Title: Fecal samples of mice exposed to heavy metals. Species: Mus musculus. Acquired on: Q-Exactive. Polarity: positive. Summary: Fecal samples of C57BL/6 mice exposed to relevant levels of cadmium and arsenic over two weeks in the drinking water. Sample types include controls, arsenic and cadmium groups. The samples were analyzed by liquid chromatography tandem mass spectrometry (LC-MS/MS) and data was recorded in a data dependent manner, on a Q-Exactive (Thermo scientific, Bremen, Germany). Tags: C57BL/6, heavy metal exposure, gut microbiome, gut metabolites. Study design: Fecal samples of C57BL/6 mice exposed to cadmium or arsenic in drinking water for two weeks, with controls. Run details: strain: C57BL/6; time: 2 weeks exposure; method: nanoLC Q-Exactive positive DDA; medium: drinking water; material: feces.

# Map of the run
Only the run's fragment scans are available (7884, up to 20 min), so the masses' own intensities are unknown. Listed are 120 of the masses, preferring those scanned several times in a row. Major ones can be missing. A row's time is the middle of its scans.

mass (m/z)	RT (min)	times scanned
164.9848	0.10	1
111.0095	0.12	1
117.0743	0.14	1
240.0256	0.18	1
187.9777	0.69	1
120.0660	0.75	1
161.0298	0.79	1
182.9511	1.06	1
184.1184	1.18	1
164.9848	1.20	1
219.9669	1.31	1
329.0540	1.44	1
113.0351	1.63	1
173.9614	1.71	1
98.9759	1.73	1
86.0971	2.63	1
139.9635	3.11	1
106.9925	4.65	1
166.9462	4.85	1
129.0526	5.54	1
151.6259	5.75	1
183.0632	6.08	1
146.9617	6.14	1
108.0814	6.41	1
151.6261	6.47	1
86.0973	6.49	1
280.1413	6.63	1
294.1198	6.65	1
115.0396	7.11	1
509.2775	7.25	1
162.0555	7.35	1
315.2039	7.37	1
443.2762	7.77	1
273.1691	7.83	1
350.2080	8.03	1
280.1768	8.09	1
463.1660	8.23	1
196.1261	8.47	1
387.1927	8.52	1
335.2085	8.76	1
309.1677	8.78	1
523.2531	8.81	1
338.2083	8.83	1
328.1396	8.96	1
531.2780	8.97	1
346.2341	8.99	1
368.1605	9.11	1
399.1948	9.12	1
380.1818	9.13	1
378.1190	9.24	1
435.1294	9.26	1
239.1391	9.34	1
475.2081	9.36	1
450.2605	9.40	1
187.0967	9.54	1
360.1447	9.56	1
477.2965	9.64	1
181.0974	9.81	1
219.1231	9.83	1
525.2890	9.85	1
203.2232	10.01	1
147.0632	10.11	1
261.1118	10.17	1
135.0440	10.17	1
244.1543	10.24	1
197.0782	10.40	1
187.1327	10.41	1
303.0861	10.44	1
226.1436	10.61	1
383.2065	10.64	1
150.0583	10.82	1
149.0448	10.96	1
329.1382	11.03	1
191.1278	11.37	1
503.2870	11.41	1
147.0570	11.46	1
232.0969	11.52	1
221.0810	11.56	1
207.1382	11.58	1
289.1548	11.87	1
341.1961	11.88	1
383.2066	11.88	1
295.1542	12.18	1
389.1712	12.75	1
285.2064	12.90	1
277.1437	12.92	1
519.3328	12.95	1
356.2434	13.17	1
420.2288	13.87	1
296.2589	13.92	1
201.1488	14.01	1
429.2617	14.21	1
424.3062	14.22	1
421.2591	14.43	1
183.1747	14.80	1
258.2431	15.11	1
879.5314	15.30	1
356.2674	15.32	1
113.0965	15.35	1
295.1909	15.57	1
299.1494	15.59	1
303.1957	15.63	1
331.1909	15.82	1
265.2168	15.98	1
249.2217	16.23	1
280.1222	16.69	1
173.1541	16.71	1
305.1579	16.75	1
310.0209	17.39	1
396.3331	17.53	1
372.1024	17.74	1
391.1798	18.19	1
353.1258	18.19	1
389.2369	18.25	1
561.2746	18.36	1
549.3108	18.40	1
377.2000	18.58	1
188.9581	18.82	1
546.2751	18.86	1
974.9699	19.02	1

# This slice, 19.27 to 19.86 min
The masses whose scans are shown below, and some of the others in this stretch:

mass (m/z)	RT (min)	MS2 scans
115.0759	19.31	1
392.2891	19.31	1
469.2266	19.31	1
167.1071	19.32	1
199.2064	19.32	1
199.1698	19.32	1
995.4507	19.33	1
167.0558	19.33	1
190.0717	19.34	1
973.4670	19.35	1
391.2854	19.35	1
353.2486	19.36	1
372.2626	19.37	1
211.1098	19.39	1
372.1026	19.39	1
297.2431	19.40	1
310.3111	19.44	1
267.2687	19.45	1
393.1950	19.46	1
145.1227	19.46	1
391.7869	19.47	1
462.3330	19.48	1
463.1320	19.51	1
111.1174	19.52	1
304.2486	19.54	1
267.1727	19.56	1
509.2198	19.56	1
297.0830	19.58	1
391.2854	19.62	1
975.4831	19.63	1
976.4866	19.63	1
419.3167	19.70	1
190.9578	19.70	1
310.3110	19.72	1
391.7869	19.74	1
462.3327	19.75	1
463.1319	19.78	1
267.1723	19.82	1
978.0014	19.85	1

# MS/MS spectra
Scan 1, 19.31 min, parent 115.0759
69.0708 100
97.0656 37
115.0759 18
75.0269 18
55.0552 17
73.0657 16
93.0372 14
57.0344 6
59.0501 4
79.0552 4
C6H11O2+; most likely C6H10O2 as [M+H]+. No structure assigned.
Fragment ions:
115.0759 = C6H11O2+ (precursor)
97.0656 = C6H9O+ (loss of H2O)
79.0552 = C6H7+ (loss of 2 H2O)
73.0657 = C4H9O+ (loss of C2H2O)
69.0708 = C5H9+ (loss of CH2O2)
59.0501 = C3H7O+ (loss of C3H4O)
57.0344 = C3H5O+ (loss of C3H6O)
55.0552 = C4H7+ (loss of C2H4O2)
Chance of each structure for C6H10O2 [M+H]+:
hex-4-enoic acid, CC=CCCC(=O)O 0.07
4-methyl-4-pentenoic acid, C=C(C)CCC(=O)O 0.05
Hexane-2,5-dione, CC(=O)CCC(C)=O 0.05
something else 0.83

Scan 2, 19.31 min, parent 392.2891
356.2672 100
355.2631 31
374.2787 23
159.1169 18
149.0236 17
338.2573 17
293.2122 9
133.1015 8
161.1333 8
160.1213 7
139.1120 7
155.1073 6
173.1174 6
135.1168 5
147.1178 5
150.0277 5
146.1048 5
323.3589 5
Ion formula probably C24H39O4+. The selected precursor is its M+1 isotope peak.

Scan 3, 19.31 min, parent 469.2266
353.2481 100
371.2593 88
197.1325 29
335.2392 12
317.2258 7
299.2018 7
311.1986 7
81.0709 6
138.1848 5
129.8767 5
Ion formula probably C24H37O7S+. Another ion of the same compound would help confirm this.
Fragment ions:
371.2593 = C24H35O3+ (loss of H2O4S)
299.2018 = C20H27O2+ (loss of C4H10O5S)
197.1325 = C15H17+
81.0709 = C6H9+

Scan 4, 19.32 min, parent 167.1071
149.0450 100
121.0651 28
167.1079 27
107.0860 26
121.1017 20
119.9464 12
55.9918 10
C10H15O2+; most likely C10H14O2 as [M+H]+. No structure assigned.

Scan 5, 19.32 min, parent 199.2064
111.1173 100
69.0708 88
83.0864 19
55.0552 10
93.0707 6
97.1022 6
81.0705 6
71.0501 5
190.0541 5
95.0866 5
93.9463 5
C13H27O+; most likely C13H26O as [M+H]+. No structure assigned.
Fragment ions:
111.1173 = C8H15+ (loss of C5H12O)
97.1022 = C7H13+ (loss of C6H14O)
95.0866 = C7H11+
83.0864 = C6H11+ (loss of C7H16O)
81.0705 = C6H9+
71.0501 = C4H7O+ (loss of C9H20)
69.0708 = C5H9+ (loss of C8H18O)
55.0552 = C4H7+ (loss of C9H20O)

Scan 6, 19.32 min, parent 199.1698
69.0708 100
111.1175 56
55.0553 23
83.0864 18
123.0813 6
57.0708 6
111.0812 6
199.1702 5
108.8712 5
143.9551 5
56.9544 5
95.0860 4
The ion is C12H23O2+.
Fragment ions:
199.1702 = C12H23O2+ (precursor)
111.1175 = C8H15+ (loss of C4H8O2)
111.0812 = C7H11O+ (loss of C5H12O)
95.0860 = C7H11+ (loss of C5H12O2)
83.0864 = C6H11+ (loss of C6H12O2)
69.0708 = C5H9+ (loss of C7H14O2)
57.0708 = C4H9+ (loss of C8H14O2)
55.0553 = C4H7+ (loss of C8H16O2)

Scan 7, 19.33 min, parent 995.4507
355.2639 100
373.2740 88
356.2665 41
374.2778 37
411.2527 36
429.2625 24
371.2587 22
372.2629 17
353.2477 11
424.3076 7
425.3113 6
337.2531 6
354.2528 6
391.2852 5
C48H76NaO16S2+; most likely C24H38O8S as [2M+Na]+. No structure assigned. Another ion of the same compound would help confirm this.
Fragment ions:
411.2527 = C24H36NaO4+

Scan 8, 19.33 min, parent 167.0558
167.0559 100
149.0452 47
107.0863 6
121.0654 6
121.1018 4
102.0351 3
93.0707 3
Likely siloxane background ion.

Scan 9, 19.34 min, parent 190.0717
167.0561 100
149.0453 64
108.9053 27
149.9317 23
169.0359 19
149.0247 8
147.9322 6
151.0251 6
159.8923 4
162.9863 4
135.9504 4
Likely siloxane background ion.

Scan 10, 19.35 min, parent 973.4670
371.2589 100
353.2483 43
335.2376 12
Comes out with scan 7, and together they fit one molecule, C24H38O8S, as [2M+Na]+ there and [2M+H]+ here. Tentatively CC(CCC(=O)O)C1CCC2C3C(OS(=O)(=O)O)CC4CC(=O)CCC4(C)C3CC(O)C12C or a related isomer (C24H38O8S, [2M+H]+). Another ion of the same compound would help confirm this.
Fragment ions:
371.2589 = C24H35O3+
353.2483 = C24H33O2+
335.2376 = C24H31O+

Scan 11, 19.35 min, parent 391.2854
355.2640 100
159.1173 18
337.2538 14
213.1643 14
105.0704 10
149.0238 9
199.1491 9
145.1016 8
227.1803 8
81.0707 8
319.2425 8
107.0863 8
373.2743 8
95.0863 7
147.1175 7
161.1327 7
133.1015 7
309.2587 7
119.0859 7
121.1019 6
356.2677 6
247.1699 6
Putatively cholic acid (C24H40O5, [M+H-H2O]+): C1CC2(C)C(CC1O)CC(O)C1C2CC(O)C2(C)C(C(C)CCC(=O)O)CCC12 Ambiguous: CC(CCC(=O)O)C1CCC2(O)C3C(O)CC4CC(O)CCC4(C)C3CCC12C fits too.
Fragment ions:
355.2640 = C24H35O2+ (loss of 2 H2O)
337.2538 = C24H33O+ (loss of 3 H2O)
319.2425 = C24H31+
309.2587 = C23H33+
247.1699 = C16H23O2+ (loss of C8H16O2)
227.1803 = C17H23+ (loss of C7H16O4)
213.1643 = C16H21+ (loss of C8H18O4)
199.1491 = C15H19+ (loss of C9H20O4)
161.1327 = C12H17+
159.1173 = C12H15+
147.1175 = C11H15+
145.1016 = C11H13+
133.1015 = C10H13+
121.1019 = C9H13+
119.0859 = C9H11+
107.0863 = C8H11+
105.0704 = C8H9+
95.0863 = C7H11+

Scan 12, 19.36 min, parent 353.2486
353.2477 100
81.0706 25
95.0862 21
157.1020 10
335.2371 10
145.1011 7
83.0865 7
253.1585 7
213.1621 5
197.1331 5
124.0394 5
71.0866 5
Ion formula probably C24H33O2+.
Fragment ions:
353.2477 = C24H33O2+ (precursor)
335.2371 = C24H31O+ (loss of H2O)
197.1331 = C15H17+ (loss of C9H16O2)
157.1020 = C12H13+ (loss of C12H20O2)
145.1011 = C11H13+
95.0862 = C7H11+
83.0865 = C6H11+
81.0706 = C6H9+
71.0866 = C5H11+

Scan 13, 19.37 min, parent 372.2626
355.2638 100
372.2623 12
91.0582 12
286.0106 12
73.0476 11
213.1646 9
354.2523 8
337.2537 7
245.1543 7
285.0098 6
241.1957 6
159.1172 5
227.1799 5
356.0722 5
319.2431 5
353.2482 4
Ion formula probably C24H35O3+. The selected precursor is its M+1 isotope peak.

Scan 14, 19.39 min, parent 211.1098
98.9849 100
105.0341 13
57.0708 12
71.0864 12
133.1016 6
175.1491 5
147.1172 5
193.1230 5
Tentatively Di-n-butyl phosphate, CCCCOP(=O)(O)OCCCC or a related isomer (C8H19O4P, [M+H]+).
Fragment ions:
98.9849 = H4O4P+ (loss of C8H16)
71.0864 = C5H11+ (loss of C3H9O4P)
57.0708 = C4H9+ (loss of C4H11O4P)
Chance of each structure for C8H19O4P [M+H]+:
Di-n-butyl phosphate, CCCCOP(=O)(O)OCCCC 0.37
something else 0.63

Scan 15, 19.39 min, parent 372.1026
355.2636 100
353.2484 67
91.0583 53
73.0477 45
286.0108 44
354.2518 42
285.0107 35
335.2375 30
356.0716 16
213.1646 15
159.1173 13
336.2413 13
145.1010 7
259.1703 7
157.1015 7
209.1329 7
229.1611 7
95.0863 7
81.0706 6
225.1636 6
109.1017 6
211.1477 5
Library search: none. No confident formula. By mass alone: 159.1173 C12H15+, 157.1015 C12H13+, 109.1017 C8H13+, 95.0863 C7H11+, 81.0706 C6H9+.

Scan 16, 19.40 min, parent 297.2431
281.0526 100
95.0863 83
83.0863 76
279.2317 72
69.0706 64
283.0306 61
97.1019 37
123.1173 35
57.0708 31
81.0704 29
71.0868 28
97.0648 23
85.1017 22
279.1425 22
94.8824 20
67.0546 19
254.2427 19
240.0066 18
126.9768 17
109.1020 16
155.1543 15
C18H33O3+; most likely C18H32O3 as [M+H]+. No structure assigned.
Fragment ions:
279.2317 = C18H31O2+ (loss of H2O)
123.1173 = C9H15+ (loss of C9H18O3)
109.1020 = C8H13+ (loss of C10H20O3)
97.1019 = C7H13+
97.0648 = C6H9O+
95.0863 = C7H11+
85.1017 = C6H13+
83.0863 = C6H11+
81.0704 = C6H9+
71.0868 = C5H11+
69.0706 = C5H9+
67.0546 = C5H7+
57.0708 = C4H9+

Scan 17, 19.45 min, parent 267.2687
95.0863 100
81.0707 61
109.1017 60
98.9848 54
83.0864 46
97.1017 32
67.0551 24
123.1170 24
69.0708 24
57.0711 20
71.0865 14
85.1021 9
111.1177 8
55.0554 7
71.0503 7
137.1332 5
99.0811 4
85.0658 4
Tentatively the lipid FOH 18:2 (C18H34O, [M+H]+).
Fragment ions:
137.1332 = C10H17+ (loss of C8H18O)
123.1170 = C9H15+ (loss of C9H20O)
111.1177 = C8H15+ (loss of C10H20O)
109.1017 = C8H13+ (loss of C10H22O)
99.0811 = C6H11O+ (loss of C12H24)
97.1017 = C7H13+ (loss of C11H22O)
95.0863 = C7H11+ (loss of C11H24O)
85.1021 = C6H13+ (loss of C12H22O)
85.0658 = C5H9O+ (loss of C13H26)
83.0864 = C6H11+ (loss of C12H24O)
81.0707 = C6H9+ (loss of C12H26O)
71.0865 = C5H11+ (loss of C13H24O)
71.0503 = C4H7O+ (loss of C14H28)
69.0708 = C5H9+ (loss of C13H26O)
67.0551 = C5H7+
57.0711 = C4H9+
55.0554 = C4H7+

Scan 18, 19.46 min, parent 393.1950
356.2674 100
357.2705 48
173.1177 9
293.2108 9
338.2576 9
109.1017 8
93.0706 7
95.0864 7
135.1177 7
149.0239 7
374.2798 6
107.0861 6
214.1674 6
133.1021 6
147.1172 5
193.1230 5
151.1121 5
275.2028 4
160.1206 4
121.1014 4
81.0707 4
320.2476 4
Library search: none. No confident formula. By mass alone: 147.1172 C11H15+, 135.1177 C10H15+, 133.1021 C10H13+, 109.1017 C8H13+, 107.0861 C8H11+, 95.0864 C7H11+, 93.0706 C7H9+.

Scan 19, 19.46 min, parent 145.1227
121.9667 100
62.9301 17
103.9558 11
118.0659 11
C8H17O2+; most likely C8H16O2 as [M+H]+. No structure assigned. Some main peaks are unassigned, so the spectrum may be mixed.

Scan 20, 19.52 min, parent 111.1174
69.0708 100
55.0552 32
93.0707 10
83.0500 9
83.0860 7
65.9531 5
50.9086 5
The ion is C8H15+. Possibly formed in the source.
Fragment ions:
83.0860 = C6H11+ (loss of C2H4)
69.0708 = C5H9+ (loss of C3H6)
55.0552 = C4H7+ (loss of C4H8)

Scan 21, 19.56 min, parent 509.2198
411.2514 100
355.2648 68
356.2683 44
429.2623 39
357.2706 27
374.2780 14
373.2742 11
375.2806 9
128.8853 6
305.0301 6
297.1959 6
Ion formula probably C24H38NaO8S+. Another ion of the same compound would help confirm this.

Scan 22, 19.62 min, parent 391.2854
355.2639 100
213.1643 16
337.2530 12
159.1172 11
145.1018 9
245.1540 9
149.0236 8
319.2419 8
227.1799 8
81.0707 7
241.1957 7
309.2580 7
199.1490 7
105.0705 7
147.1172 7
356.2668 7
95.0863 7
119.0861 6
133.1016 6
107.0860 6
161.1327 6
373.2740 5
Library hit: cholic acid; C24H40O5; [M+H-H2O]+; CC(CCC(=O)O)C1CCC2C3C(O)CC4CC(O)CCC4(C)C3CC(O)C12C. The isomer 1,3,12-Trihydroxycholan-24-oic acid (CC(CCC(=O)O)C1CCC2C3CCC4CC(O)CC(O)C4(C)C3CC(O)C12C) fits about as well.
Fragment ions:
355.2639 = C24H35O2+ (loss of 2 H2O)
337.2530 = C24H33O+ (loss of 3 H2O)
319.2419 = C24H31+
309.2580 = C23H33+
245.1540 = C16H21O2+ (loss of C8H18O2)
241.1957 = C18H25+ (loss of C6H14O4)
227.1799 = C17H23+ (loss of C7H16O4)
213.1643 = C16H21+ (loss of C8H18O4)
199.1490 = C15H19+ (loss of C9H20O4)
161.1327 = C12H17+
159.1172 = C12H15+
147.1172 = C11H15+
145.1018 = C11H13+
133.1016 = C10H13+
119.0861 = C9H11+
107.0860 = C8H11+
105.0705 = C8H9+
95.0863 = C7H11+

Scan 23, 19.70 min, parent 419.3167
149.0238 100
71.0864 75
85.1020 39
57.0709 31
C26H43O4+ fits the precursor's mass; [M+H]+ of C26H42O4. Structure not assigned.
Fragment ions:
149.0238 = C8H5O3+
85.1020 = C6H13+
71.0864 = C5H11+
57.0709 = C4H9+

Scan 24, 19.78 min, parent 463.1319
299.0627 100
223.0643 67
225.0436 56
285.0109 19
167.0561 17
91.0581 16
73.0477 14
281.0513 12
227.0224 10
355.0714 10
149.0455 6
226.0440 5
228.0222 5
[M+H-2H2O]+ of C23H25F3N2O5S; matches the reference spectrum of CC1CN(c2ccc(OC(F)(F)F)cc2)CC(C)N1S(=O)(=O)c1cccc2c1CC(C(=O)O)C2.
Fragment ions:
281.0513 = C16H11NO2S+•
91.0581 = C4H11S+

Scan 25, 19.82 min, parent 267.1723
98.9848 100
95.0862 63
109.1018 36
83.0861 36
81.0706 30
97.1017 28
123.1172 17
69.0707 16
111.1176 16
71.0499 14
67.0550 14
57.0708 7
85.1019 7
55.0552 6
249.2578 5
C12H28O4P+; most likely C12H27O4P as [M+H]+. No structure assigned.
Fragment ions:
123.1172 = C9H15+
111.1176 = C8H15+
109.1018 = C8H13+
98.9848 = H4O4P+ (loss of C12H24)
97.1017 = C7H13+
95.0862 = C7H11+
85.1019 = C6H13+ (loss of C6H15O4P)
83.0861 = C6H11+
81.0706 = C6H9+
71.0499 = C4H7O+
69.0707 = C5H9+
67.0550 = C5H7+
57.0708 = C4H9+
55.0552 = C4H7+
Chance of each structure for C12H27O4P [M+H]+:
Dodecyl dihydrogen phosphate, CCCCCCCCCCCCOP(=O)(O)O 0.20
something else 0.80

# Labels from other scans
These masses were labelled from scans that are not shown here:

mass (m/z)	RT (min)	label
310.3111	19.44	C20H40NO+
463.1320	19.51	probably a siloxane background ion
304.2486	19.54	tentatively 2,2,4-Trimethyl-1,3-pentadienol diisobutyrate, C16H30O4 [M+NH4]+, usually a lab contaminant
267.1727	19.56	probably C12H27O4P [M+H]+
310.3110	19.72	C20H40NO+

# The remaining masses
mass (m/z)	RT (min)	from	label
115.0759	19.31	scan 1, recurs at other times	probably C6H10O2 [M+H]+ (perhaps background, or a peak's tail)
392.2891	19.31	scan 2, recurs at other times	perhaps an isotope peak of C24H39O4+ (perhaps background, or a peak's tail)
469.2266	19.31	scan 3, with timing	probably [M+H-H2O]+ of the molecule that gives 973.4670 (C24H38O8S)
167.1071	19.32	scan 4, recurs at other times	probably C10H14O2 [M+H]+ (perhaps background, or a peak's tail)
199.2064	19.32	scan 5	probably C13H26O [M+H]+
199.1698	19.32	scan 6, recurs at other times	C12H23O2+ (perhaps background, or a peak's tail)
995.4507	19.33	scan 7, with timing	probably [2M+Na]+ of the molecule that gives 973.4670 (C24H38O8S)
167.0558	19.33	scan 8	probably a siloxane background ion
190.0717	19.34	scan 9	probably a siloxane background ion
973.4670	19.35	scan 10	tentatively CC(CCC(=O)O)C1CCC2C3C(OS(=O)(=O)O)CC4CC(=O)CCC4(C)C3CC(O)C12C or an isomer, C24H38O8S [2M+H]+
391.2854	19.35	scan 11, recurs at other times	putatively cholic acid or an isomer, C24H40O5 [M+H-H2O]+ (perhaps background, or a peak's tail)
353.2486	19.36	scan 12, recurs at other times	tentatively C24H33O2+ (perhaps background, or a peak's tail)
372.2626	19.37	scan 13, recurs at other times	perhaps an isotope peak of C24H35O3+ (perhaps background, or a peak's tail)
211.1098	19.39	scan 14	tentatively Di-n-butyl phosphate or an isomer, C8H19O4P [M+H]+, usually a lab contaminant
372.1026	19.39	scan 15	unknown
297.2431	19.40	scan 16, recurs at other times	probably C18H32O3 [M+H]+ (perhaps background, or a peak's tail)
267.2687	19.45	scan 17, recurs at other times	tentatively FOH 18:2, C18H34O [M+H]+ (perhaps background, or a peak's tail)
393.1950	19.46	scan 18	unknown
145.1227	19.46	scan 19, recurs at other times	probably C8H16O2 [M+H]+ (the spectrum may be mixed) (perhaps background, or a peak's tail)
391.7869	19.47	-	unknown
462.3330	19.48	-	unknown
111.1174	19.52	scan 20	C8H15+
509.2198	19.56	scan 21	tentatively C24H38NaO8S+
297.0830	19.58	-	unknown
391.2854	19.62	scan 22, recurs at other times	putatively cholic acid or an isomer, C24H40O5 [M+H-H2O]+ (perhaps background, or a peak's tail)
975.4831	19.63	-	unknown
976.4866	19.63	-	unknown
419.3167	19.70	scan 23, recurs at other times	probably C26H42O4 [M+H]+ (perhaps background, or a peak's tail)
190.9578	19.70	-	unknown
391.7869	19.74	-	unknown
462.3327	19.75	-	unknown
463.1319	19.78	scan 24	putatively CC1CN(c2ccc(OC(F)(F)F)cc2)CC(C)N1S(=O)(=O)c1cccc2c1CC(C(=O)O)C2, C23H25F3N2O5S [M+H-2H2O]+
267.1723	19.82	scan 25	probably C12H27O4P [M+H]+
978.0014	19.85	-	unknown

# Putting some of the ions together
- At 19.35 min, 3 masses probably come from one molecule, tentatively CC(CCC(=O)O)C1CCC2C3C(OS(=O)(=O)O)CC4CC(=O)CCC4(C)C3CC(O)C12C or an isomer (C24H38O8S): 973.4670 [2M+H]+, 469.2266 [M+H-H2O]+ and 995.4507 [2M+Na]+.